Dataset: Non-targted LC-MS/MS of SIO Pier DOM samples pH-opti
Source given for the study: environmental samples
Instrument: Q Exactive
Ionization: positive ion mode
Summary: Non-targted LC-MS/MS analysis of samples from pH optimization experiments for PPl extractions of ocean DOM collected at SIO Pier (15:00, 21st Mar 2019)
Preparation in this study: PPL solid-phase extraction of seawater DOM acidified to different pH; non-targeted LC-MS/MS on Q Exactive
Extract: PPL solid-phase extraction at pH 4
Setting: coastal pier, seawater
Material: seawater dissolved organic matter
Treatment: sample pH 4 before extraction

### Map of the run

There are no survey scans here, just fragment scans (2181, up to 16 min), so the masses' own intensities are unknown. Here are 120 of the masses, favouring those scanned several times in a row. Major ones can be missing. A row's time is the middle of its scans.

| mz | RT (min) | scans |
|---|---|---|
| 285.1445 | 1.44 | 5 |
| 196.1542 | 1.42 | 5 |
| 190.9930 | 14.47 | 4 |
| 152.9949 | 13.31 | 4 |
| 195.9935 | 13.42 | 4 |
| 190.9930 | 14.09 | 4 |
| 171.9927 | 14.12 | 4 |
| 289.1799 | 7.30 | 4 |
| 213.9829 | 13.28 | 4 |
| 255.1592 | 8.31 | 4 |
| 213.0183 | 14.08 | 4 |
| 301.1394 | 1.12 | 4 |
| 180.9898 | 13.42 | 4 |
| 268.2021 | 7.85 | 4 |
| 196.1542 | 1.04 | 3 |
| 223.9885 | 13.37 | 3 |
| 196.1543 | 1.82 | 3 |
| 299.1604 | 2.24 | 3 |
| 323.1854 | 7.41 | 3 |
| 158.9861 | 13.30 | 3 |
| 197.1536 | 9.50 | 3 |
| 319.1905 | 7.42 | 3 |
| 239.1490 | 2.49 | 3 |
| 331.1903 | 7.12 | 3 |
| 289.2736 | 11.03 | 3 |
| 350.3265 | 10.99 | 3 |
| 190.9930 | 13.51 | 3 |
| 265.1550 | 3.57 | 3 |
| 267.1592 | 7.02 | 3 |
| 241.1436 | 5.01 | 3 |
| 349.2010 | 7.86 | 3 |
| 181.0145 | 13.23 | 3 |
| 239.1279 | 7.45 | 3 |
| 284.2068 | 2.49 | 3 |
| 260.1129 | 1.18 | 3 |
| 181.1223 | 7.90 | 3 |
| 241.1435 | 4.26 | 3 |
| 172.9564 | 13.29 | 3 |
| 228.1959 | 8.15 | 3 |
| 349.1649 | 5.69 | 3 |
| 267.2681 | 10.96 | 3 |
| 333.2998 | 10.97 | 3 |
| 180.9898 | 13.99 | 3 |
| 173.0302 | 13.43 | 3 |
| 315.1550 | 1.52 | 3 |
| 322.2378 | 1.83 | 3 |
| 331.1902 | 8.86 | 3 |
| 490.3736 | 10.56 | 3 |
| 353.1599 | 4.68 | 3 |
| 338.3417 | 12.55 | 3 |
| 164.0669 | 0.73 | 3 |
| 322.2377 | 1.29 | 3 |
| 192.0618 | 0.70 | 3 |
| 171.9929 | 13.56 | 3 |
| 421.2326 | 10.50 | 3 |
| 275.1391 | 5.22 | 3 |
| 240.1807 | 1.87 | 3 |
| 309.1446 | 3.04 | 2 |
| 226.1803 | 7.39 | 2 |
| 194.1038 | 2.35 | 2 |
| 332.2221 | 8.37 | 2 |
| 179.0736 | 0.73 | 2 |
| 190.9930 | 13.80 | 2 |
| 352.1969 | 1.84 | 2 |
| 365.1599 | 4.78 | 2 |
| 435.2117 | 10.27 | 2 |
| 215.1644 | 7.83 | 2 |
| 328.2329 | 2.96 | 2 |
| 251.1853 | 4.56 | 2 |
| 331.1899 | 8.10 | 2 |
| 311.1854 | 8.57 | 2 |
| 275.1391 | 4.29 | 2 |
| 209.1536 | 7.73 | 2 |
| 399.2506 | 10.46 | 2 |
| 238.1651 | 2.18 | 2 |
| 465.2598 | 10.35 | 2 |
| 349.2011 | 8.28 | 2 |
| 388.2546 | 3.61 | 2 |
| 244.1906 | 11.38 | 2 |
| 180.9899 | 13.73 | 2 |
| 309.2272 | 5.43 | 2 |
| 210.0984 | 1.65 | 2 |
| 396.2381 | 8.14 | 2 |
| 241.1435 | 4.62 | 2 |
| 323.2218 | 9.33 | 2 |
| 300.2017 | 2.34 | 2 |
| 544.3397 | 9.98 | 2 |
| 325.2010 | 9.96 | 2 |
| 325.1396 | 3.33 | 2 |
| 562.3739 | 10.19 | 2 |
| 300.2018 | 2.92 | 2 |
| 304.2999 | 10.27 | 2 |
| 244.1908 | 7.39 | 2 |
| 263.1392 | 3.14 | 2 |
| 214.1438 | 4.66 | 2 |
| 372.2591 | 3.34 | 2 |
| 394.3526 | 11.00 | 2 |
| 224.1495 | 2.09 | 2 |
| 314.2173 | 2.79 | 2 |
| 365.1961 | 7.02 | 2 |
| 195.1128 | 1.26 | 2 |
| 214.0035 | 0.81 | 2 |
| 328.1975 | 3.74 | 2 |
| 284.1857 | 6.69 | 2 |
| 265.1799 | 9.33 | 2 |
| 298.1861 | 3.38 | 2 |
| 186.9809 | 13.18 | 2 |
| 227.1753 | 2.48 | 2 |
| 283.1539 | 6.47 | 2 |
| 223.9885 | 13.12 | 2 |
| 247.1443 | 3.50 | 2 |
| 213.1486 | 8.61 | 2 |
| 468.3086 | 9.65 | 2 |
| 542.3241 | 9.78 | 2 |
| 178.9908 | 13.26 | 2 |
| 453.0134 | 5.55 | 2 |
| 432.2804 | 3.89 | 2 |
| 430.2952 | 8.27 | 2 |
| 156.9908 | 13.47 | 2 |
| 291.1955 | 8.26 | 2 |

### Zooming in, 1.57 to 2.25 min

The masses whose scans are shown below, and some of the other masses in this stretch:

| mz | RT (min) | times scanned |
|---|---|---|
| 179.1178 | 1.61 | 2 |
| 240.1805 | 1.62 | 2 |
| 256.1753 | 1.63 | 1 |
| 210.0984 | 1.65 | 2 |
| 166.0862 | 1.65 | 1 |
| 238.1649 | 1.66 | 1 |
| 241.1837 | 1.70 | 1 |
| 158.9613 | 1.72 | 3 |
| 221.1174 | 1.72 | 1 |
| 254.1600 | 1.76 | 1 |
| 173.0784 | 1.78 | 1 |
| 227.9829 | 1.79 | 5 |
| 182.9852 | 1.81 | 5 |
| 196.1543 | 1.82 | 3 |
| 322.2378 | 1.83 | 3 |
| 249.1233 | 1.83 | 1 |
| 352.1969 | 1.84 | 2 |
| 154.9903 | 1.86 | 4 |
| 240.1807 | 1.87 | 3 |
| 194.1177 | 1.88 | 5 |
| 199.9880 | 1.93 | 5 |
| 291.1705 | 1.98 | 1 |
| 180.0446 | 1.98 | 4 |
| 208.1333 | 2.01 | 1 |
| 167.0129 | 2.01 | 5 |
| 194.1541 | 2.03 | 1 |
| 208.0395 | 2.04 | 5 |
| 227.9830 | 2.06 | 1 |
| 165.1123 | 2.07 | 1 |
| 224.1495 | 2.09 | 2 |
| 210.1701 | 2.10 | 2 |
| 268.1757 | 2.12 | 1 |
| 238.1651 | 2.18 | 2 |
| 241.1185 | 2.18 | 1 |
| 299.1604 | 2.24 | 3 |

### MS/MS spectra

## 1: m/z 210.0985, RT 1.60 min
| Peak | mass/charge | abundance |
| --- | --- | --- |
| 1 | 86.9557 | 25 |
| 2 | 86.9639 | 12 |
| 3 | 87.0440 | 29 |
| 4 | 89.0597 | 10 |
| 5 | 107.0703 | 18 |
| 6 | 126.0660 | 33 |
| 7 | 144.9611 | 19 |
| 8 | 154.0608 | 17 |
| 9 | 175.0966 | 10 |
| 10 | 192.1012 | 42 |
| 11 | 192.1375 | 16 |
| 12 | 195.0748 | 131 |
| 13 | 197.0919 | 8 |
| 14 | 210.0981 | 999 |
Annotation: Best ion formula, uncertain: C8H12N5O2+. The call may need more than this one scan.
Ranked candidates for C8H11N5O2 [M+H]+: 5% 8-hydroxy-6-imino-1,3,9-trimethylpurin-2-one, Cn1c(=N)c2nc(O)n(C)c2n(C)c1=O; 4% 2-amino-6-methoxy-7,9-dimethylpurin-8-one, COc1nc(N)nc2c1n(C)c(=O)n2C; 3% 8-Aminocaffeine, Cn1c(=O)c2c(nc(N)n2C)n(C)c1=O; 88% other
Assigned peaks: m/z 210.0981 precursor; m/z 195.0748 C7H9N5O2+•; m/z 154.0608 C6H8N3O2+ loss of C2H4N2; m/z 126.0660 C5H8N3O+ loss of C3H4N2O; m/z 87.0440 C4H7O2+ loss of C4H5N5

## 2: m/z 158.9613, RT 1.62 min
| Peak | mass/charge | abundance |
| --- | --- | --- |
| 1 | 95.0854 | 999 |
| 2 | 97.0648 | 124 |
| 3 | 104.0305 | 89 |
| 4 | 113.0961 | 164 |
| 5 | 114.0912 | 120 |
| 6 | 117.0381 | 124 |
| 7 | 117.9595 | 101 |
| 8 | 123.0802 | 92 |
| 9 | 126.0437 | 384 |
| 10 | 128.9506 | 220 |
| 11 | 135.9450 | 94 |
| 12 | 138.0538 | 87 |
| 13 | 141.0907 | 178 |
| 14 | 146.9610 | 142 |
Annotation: Losses from the precursor: CH2O to 128.9506. Formula: undetermined. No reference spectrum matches.

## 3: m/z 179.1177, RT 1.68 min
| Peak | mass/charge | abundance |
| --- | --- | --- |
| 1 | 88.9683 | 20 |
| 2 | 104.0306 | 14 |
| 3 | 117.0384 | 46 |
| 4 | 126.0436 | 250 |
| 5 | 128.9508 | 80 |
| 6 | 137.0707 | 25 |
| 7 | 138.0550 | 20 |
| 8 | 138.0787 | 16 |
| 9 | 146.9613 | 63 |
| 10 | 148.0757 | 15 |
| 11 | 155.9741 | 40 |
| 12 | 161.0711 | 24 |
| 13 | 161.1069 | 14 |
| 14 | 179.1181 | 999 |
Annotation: Best ion formula, uncertain: C10H15N2O+. This scan alone may not settle the call.

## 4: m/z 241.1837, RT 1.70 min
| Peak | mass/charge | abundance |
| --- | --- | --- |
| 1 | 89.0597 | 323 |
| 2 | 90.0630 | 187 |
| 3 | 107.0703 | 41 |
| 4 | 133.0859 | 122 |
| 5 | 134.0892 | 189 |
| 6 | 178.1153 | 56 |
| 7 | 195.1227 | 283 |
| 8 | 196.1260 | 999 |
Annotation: Composition C10H26NO5+; not identified further. The selected precursor is its M+1 isotope peak.

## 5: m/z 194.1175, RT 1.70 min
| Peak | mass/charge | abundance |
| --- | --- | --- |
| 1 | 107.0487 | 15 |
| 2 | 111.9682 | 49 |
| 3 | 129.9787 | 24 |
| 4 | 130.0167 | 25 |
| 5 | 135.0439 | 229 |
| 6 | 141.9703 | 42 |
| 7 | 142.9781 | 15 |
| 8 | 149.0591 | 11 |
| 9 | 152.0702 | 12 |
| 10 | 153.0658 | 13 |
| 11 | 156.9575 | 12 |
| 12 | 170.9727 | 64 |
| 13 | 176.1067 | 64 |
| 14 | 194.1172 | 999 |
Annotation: Likely formula C11H15NO2 ([M+H]+, ion C11H16NO2+).
Ranked candidates for C11H15NO2 [M+H]+: 41% 2-phenyl-2-(propylamino)acetic acid, CCCNC(C(=O)O)c1ccccc1; 59% other
Assigned peaks: m/z 194.1172 precursor; m/z 176.1067 C11H14NO+ loss of H2O; m/z 152.0702 C8H10NO2+ loss of C3H6; m/z 149.0591 C9H9O2+ loss of C2H7N; m/z 135.0439 C8H7O2+ loss of C3H9N; m/z 107.0487 C7H7O+ loss of C4H9NO

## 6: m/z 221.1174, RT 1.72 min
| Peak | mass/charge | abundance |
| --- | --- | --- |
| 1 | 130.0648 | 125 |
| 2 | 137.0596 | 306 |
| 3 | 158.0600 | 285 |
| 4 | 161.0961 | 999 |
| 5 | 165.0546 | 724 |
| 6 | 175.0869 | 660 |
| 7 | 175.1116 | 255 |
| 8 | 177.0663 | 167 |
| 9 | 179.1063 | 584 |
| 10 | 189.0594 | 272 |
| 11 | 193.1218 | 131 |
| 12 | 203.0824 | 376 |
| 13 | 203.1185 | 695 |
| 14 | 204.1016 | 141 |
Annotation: Losses from the precursor: C2H2O to 179.1063, CH2O2 to 175.1116, C4H8 to 165.0546, C2H4O2 to 161.0961. By mass alone: 137.0596 C8H9O2+. Formula: undetermined. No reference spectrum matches.

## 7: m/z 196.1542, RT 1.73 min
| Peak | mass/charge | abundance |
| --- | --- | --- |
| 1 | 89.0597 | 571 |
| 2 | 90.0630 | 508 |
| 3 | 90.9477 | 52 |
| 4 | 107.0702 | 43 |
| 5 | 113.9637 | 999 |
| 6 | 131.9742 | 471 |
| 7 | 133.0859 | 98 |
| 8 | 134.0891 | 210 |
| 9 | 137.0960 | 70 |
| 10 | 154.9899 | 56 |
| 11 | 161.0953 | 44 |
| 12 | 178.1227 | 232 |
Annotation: Best ion formula, uncertain: C8H22NO4+. This scan alone may not settle the call. Some main peaks are unassigned, so the spectrum may be mixed.

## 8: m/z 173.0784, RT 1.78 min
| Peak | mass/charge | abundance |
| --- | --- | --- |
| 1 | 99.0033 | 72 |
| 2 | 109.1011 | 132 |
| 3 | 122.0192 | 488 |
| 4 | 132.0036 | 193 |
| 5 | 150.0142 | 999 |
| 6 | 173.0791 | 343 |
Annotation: Best ion formula, uncertain: C6H14NaO4+. The call may need more than this one scan. Some main peaks are unassigned, so the spectrum may be mixed.

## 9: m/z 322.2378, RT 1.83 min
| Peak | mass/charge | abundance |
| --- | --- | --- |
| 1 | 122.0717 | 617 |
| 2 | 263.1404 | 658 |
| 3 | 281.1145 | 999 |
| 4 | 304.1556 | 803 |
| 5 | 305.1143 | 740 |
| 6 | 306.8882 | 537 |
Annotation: Best ion formula, uncertain: C19H32NO3+.

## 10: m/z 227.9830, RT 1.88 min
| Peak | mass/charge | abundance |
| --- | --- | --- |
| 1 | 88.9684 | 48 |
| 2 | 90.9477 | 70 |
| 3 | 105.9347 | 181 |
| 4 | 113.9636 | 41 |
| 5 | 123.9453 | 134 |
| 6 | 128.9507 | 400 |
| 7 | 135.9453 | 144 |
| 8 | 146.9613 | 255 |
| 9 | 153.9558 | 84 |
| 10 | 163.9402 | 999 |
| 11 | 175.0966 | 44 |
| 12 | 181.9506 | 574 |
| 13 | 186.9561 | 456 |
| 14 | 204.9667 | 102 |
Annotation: Likely inorganic or metal-containing ion.

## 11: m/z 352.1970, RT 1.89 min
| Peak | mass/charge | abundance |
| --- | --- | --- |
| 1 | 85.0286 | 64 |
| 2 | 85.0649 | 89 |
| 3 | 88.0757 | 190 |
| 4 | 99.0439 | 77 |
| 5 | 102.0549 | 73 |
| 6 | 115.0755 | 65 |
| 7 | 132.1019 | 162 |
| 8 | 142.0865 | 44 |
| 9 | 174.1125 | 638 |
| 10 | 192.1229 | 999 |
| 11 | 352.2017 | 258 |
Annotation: Likely formula C15H29NO8 ([M+H]+, ion C15H30NO8+). Likely class: Organooxygen compounds.
Ranked candidates for C15H29NO8 [M+H]+: 9% COC1COC(OC2C(C)OC(O)C(O)C2N(C)C)C(OC)C1O; 6% COC1C(O)C(C)OC(OC2C(C)OC(O)C(O)C2N(C)C)C1O (in silico); 3% COC1C(OC2C(O)OC(C)C(O)C2N(C)C)OC(C)C(O)C1O (in silico); 82% other
Assigned peaks: m/z 192.1229 C8H18NO4+ loss of C7H12O4; m/z 174.1125 C8H16NO3+ loss of C7H14O5; m/z 142.0865 C7H12NO2+; m/z 132.1019 C6H14NO2+; m/z 115.0755 C6H11O2+; m/z 102.0549 C4H8NO2+; m/z 99.0439 C5H7O2+; m/z 88.0757 C4H10NO+; m/z 85.0649 C5H9O+; m/z 85.0286 C4H5O2+

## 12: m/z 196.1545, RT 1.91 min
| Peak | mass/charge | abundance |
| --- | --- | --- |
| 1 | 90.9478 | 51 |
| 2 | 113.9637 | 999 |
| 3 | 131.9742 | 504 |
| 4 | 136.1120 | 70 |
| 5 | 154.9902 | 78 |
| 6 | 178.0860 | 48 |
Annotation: Likely inorganic or metal-containing ion.

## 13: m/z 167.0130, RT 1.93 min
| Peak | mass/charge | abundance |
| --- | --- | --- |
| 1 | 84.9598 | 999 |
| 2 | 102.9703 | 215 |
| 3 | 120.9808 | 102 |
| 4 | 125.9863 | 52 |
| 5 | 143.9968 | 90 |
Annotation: Likely inorganic or metal-containing ion.

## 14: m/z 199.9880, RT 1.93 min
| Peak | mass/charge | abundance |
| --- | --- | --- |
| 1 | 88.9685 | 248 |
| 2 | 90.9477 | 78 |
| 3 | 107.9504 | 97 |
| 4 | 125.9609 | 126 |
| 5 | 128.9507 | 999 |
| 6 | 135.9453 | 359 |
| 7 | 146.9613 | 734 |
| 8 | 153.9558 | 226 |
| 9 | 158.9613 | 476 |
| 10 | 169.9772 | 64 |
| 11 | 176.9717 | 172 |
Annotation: Likely inorganic or metal-containing ion.

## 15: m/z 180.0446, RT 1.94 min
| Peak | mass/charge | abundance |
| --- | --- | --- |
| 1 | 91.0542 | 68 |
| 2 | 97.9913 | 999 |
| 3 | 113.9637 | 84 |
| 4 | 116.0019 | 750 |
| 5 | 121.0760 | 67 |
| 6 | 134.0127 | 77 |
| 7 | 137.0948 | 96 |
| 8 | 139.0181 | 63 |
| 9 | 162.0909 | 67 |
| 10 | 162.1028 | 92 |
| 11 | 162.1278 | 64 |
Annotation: Likely calcium adduct ion: CaC6H10N3O+.

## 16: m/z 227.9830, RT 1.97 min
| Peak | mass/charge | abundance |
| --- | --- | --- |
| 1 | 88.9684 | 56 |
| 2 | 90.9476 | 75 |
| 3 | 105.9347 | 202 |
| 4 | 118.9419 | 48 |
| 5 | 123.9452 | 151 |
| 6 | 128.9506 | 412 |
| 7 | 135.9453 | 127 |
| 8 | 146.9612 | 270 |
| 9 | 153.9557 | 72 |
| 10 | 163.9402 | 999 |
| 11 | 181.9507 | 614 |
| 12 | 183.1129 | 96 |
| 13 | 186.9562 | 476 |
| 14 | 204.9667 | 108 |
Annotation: Likely inorganic or metal-containing ion.

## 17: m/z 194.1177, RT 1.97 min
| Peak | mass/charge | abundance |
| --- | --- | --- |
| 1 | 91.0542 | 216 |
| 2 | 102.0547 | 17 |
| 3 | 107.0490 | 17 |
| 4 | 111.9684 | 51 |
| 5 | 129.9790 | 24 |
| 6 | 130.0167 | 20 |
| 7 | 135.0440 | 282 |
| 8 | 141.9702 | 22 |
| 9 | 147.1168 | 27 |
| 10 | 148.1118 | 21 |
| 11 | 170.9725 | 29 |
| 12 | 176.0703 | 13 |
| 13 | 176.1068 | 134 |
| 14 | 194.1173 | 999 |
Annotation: Likely formula C11H15NO2 ([M+H]+, ion C11H16NO2+).
Ranked candidates for C11H15NO2 [M+H]+: 13% 2-phenyl-2-(propylamino)acetic acid, CCCNC(C(=O)O)c1ccccc1; 7% 2-phenyl-2-(trimethylazaniumyl)acetate, C[N+](C)(C)C(C(=O)[O-])c1ccccc1; 80% other
Assigned peaks: m/z 194.1173 precursor; m/z 176.1068 C11H14NO+ loss of H2O; m/z 148.1118 C10H14N+ loss of CH2O2; m/z 135.0440 C8H7O2+ loss of C3H9N; m/z 107.0490 C7H7O+ loss of C4H9NO; m/z 102.0547 C4H8NO2+ loss of C7H8; m/z 91.0542 C7H7+ loss of C4H9NO2

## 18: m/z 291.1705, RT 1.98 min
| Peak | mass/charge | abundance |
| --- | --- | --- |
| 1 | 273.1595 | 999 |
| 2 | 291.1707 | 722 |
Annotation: Tentatively Procaterol, CCC(NC(C)C)C(O)c1ccc(O)c2nc(O)ccc12 or a related isomer (C16H22N2O3, [M+H]+).
Ranked candidates for C16H22N2O3 [M+H]+: 39% Procaterol, CCC(NC(C)C)C(O)c1ccc(O)c2nc(O)ccc12; 3% CC1CC23NC4CCN2C(=O)CCC32C(CC(=O)C42)C1O (in silico); 58% other
Assigned peaks: m/z 291.1707 precursor; m/z 273.1595 C16H21N2O2+ loss of H2O

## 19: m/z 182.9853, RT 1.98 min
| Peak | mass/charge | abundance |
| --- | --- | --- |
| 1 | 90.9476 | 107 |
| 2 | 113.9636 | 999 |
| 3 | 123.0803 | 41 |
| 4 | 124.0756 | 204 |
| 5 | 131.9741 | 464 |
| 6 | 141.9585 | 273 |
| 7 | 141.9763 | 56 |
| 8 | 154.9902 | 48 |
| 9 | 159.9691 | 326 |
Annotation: Likely iron adduct ion: FeC5H7N2O2+. This scan alone may not settle the call.

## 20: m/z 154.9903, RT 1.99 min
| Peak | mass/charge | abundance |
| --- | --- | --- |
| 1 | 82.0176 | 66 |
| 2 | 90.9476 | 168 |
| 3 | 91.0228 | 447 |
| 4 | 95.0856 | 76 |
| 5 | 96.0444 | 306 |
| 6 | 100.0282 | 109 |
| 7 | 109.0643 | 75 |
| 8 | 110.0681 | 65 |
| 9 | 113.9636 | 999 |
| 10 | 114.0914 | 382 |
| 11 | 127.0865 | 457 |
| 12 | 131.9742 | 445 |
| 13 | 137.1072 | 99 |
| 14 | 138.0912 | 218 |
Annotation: Likely iron adduct ion: FeC4H7N2O+. This scan alone may not settle the call.

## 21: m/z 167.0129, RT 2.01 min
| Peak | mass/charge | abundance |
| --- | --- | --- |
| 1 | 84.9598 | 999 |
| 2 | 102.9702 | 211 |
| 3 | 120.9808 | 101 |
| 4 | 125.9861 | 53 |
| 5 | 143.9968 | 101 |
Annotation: Likely inorganic or metal-containing ion.

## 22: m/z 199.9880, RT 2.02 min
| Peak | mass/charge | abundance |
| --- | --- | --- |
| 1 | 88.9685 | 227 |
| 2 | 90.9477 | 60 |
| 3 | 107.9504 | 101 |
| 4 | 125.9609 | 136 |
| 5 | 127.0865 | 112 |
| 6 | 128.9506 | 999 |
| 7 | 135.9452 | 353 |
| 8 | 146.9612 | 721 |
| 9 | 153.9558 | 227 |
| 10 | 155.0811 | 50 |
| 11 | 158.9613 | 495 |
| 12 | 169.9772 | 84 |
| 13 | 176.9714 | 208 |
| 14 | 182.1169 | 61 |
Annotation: Likely inorganic or metal-containing ion.

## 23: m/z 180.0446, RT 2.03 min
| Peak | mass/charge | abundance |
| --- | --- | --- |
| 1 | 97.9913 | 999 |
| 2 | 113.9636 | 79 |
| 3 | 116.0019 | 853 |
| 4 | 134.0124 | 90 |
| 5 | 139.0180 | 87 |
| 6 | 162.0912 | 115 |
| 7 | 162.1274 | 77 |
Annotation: Likely calcium adduct ion: CaC6H10N3O+.

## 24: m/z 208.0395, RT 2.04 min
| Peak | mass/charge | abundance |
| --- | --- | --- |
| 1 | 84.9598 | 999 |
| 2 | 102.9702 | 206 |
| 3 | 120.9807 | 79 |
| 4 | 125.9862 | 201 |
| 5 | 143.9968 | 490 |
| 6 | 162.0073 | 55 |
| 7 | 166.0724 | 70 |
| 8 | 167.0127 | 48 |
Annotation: Likely calcium adduct ion: CaC7H10N3O2+.

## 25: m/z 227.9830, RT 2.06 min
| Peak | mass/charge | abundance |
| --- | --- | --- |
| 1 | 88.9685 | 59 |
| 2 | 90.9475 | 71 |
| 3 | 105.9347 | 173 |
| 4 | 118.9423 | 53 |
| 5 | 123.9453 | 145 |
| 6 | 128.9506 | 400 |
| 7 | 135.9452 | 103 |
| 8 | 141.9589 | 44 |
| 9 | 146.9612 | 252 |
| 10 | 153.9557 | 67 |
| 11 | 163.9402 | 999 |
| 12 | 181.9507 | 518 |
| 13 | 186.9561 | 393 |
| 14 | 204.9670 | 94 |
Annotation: Likely inorganic or metal-containing ion.

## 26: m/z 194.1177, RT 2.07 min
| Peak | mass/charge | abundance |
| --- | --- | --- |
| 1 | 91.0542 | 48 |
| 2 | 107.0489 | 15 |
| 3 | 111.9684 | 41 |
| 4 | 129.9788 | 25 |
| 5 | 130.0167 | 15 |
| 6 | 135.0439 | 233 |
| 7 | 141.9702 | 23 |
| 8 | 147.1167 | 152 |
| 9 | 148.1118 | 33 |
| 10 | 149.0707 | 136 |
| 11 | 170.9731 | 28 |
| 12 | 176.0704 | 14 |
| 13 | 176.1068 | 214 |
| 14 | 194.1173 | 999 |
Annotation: Composition C11H16NO2+; not identified further.
Assigned peaks: m/z 194.1173 precursor; m/z 176.1068 C11H14NO+ loss of H2O; m/z 148.1118 C10H14N+ loss of CH2O2; m/z 135.0439 C8H7O2+ loss of C3H9N; m/z 107.0489 C7H7O+ loss of C4H9NO; m/z 91.0542 C7H7+ loss of C4H9NO2

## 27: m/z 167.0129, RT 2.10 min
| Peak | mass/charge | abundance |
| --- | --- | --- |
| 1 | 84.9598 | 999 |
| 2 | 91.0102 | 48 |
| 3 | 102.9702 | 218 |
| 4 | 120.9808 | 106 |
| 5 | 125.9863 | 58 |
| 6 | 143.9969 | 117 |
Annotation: Likely inorganic or metal-containing ion.

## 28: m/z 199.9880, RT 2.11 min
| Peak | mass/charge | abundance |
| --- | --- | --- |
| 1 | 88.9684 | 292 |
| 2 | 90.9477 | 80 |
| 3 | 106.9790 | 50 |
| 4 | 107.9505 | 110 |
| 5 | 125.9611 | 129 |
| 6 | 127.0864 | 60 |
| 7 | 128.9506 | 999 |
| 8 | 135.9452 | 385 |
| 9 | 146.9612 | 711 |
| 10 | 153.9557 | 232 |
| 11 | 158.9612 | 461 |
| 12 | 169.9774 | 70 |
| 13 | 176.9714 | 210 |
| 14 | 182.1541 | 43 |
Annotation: Likely inorganic or metal-containing ion.

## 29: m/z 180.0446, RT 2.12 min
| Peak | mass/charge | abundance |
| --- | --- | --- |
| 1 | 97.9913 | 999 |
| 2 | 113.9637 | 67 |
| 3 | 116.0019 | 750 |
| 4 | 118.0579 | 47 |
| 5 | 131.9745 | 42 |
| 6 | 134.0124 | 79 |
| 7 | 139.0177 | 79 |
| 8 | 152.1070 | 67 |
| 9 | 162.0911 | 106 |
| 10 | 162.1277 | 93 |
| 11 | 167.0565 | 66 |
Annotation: Likely calcium adduct ion: CaC6H10N3O+.

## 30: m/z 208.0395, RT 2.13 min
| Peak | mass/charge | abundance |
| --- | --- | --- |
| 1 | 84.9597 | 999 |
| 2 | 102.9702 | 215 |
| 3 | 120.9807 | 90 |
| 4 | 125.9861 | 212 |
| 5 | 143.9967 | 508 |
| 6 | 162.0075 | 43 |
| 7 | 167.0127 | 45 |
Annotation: Likely calcium adduct ion: CaC7H10N3O2+.

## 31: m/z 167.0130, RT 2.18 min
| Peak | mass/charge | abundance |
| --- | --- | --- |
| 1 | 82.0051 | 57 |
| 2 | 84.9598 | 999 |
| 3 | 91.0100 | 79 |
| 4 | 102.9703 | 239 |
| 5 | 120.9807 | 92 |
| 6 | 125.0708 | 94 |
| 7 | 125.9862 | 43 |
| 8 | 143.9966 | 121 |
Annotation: Likely inorganic or metal-containing ion.

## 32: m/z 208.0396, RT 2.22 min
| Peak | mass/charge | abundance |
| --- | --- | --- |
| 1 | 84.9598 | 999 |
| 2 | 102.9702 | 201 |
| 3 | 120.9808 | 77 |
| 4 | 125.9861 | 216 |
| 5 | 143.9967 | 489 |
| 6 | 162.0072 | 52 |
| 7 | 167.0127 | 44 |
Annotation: Likely calcium adduct ion: CaC7H10N3O2+.

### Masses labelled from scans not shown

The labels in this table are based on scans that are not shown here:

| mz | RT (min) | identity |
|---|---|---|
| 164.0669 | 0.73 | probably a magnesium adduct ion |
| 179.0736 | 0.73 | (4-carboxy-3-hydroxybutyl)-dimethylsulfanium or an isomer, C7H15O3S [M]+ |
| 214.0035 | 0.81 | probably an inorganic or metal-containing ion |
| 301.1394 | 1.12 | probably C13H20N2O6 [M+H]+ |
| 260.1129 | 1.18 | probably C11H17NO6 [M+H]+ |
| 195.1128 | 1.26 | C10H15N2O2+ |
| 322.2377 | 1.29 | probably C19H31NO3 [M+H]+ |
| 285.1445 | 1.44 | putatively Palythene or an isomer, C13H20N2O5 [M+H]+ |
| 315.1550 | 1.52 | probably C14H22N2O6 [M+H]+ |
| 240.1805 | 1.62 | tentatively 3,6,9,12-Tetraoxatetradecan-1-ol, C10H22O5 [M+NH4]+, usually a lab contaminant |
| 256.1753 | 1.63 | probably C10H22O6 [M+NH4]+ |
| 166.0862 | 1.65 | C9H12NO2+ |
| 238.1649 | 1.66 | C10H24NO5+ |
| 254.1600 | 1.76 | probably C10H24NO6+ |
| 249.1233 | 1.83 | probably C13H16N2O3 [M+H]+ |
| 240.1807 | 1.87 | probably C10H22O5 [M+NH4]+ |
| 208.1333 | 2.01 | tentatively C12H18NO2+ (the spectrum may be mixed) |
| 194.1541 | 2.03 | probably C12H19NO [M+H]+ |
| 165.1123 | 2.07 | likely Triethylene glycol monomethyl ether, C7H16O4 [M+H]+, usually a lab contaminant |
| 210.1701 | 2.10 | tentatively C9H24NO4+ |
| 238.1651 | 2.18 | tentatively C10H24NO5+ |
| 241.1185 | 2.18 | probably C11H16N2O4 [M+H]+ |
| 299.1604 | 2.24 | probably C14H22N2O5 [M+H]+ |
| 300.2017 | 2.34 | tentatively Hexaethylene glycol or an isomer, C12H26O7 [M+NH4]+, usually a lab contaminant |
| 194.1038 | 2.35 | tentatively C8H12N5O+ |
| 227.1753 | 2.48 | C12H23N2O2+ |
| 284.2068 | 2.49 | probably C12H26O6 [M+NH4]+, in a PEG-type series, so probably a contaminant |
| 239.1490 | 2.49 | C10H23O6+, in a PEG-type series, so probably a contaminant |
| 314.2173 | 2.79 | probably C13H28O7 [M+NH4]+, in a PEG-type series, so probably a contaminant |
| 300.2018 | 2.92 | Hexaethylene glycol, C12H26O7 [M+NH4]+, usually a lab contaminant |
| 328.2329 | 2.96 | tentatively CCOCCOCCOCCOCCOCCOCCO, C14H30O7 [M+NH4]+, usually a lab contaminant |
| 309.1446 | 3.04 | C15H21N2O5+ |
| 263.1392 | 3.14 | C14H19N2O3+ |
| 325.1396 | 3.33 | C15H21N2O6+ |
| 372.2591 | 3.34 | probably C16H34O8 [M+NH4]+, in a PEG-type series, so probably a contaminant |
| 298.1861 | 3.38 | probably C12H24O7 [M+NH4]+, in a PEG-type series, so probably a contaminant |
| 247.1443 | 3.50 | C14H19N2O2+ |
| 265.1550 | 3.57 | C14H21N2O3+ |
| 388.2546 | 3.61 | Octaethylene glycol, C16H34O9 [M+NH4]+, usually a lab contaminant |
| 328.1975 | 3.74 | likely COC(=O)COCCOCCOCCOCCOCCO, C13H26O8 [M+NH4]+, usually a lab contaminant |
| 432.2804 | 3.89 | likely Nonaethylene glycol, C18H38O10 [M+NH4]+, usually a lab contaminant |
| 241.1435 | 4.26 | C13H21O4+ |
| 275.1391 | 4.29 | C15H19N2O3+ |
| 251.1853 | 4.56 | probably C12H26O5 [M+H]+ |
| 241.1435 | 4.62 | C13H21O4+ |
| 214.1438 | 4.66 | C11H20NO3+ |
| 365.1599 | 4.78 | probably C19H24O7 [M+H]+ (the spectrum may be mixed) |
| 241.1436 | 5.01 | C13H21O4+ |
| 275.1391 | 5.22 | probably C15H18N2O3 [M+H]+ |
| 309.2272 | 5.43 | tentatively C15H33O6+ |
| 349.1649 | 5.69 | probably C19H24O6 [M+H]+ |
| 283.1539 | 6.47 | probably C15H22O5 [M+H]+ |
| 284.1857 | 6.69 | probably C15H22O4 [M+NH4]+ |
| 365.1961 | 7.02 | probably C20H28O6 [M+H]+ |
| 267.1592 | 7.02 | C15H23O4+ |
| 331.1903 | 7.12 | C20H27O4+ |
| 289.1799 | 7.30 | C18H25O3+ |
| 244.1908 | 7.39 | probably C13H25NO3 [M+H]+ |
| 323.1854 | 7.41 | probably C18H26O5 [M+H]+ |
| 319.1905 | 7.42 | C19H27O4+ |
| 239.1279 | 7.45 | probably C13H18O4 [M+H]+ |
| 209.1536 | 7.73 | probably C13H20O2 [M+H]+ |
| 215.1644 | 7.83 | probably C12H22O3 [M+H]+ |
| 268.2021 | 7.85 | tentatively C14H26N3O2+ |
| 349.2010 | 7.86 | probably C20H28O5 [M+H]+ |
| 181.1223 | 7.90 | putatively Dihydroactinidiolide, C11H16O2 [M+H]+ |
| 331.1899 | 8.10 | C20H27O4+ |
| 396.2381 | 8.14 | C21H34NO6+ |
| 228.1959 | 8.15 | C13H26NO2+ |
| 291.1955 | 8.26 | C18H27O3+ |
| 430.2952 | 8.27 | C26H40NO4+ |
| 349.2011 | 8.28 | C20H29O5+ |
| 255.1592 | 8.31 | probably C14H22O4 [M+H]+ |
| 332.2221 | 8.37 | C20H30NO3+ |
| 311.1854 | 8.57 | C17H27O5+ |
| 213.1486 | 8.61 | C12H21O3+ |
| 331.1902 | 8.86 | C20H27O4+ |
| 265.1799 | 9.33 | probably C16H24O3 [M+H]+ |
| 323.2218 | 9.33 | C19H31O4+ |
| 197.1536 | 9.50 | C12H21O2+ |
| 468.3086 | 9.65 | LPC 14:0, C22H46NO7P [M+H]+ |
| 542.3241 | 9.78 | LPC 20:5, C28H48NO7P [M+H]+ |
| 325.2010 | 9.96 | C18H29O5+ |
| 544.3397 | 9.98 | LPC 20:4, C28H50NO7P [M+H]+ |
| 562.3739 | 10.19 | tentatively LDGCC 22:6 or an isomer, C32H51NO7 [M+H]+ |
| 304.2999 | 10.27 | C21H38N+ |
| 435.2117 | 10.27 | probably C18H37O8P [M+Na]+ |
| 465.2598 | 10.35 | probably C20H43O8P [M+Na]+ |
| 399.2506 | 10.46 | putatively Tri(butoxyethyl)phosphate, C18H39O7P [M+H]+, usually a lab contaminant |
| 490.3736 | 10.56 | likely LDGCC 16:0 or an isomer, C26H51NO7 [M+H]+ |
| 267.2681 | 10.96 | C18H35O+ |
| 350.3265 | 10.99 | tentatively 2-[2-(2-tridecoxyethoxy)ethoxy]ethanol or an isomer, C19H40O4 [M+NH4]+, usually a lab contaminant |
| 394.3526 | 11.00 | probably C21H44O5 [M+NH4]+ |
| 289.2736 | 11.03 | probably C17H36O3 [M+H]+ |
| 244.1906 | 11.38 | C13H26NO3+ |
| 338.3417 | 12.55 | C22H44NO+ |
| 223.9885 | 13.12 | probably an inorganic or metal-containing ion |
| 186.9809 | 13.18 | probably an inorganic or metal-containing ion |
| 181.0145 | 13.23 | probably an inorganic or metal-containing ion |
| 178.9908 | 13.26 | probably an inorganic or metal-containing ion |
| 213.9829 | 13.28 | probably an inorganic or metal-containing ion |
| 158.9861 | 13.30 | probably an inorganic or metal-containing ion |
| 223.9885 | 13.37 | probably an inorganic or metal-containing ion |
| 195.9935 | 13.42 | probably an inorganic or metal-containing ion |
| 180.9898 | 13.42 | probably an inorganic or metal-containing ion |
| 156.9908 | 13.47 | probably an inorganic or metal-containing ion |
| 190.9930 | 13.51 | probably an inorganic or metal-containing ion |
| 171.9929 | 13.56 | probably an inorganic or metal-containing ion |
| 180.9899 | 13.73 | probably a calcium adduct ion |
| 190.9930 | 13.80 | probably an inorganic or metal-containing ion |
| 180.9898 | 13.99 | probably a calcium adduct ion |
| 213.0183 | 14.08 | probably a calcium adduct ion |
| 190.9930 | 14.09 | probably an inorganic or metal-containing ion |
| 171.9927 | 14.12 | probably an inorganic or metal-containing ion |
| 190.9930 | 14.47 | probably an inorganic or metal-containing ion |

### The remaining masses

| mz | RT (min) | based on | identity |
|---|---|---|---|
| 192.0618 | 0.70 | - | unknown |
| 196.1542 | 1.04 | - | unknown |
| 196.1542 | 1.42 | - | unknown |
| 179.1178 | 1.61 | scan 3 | tentatively C10H15N2O+ |
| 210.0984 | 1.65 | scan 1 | tentatively C8H12N5O2+ |
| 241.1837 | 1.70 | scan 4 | perhaps an isotope peak of C10H26NO5+ |
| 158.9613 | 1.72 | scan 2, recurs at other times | unknown (perhaps background, or a peak's tail) |
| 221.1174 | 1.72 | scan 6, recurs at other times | unknown (perhaps background, or a peak's tail) |
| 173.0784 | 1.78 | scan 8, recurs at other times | tentatively C6H14NaO4+ (the spectrum may be mixed) (perhaps background, or a peak's tail) |
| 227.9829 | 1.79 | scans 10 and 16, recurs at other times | probably an inorganic or metal-containing ion (perhaps background, or a peak's tail) |
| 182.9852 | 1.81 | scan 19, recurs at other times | probably an iron adduct ion (perhaps background, or a peak's tail) |
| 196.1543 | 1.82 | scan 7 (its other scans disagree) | tentatively C8H22NO4+ (the spectrum may be mixed) |
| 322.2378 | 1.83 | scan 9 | tentatively C19H32NO3+ |
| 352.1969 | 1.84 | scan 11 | probably C15H29NO8 [M+H]+ |
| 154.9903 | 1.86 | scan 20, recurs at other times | probably an iron adduct ion (perhaps background, or a peak's tail) |
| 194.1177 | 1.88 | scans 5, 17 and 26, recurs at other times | probably C11H15NO2 [M+H]+ (perhaps background, or a peak's tail) |
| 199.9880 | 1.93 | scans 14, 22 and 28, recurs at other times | probably an inorganic or metal-containing ion (perhaps background, or a peak's tail) |
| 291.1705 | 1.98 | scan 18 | tentatively Procaterol or an isomer, C16H22N2O3 [M+H]+ |
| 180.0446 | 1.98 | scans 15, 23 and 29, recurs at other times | probably a calcium adduct ion (perhaps background, or a peak's tail) |
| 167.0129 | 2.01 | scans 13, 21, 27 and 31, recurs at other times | probably an inorganic or metal-containing ion (perhaps background, or a peak's tail) |
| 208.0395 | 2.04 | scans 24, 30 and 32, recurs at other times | probably a calcium adduct ion (perhaps background, or a peak's tail) |
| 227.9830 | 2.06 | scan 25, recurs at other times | probably an inorganic or metal-containing ion (perhaps background, or a peak's tail) |
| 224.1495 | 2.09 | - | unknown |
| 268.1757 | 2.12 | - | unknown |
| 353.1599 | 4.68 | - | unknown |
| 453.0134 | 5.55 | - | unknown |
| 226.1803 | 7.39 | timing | probably [M+H-H2O]+ of the molecule that gives 244.1908 (C13H25NO3) |
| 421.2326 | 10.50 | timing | probably [M+Na]+ of the molecule that gives 399.2506 (putatively Tri(butoxyethyl)phosphate), usually a lab contaminant |
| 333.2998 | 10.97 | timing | probably [M+H]+ of the molecule that gives 350.3265 (tentatively 2-[2-(2-tridecoxyethoxy)ethoxy]ethanol or an isomer), usually a lab contaminant |
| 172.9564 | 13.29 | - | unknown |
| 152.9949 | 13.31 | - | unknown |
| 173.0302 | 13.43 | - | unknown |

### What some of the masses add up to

- At 7.39 min, 2 masses probably come from one molecule, C13H25NO3: 244.1908 [M+H]+ and 226.1803 [M+H-H2O]+.
- At 10.46 min, 2 masses probably come from one molecule, putatively Tri(butoxyethyl)phosphate (C18H39O7P), usually a lab contaminant: 399.2506 [M+H]+ and 421.2326 [M+Na]+.
- At 10.99 min, 2 masses probably come from one molecule, tentatively 2-[2-(2-tridecoxyethoxy)ethoxy]ethanol or an isomer (C19H40O4), usually a lab contaminant: 350.3265 [M+NH4]+ and 333.2998 [M+H]+.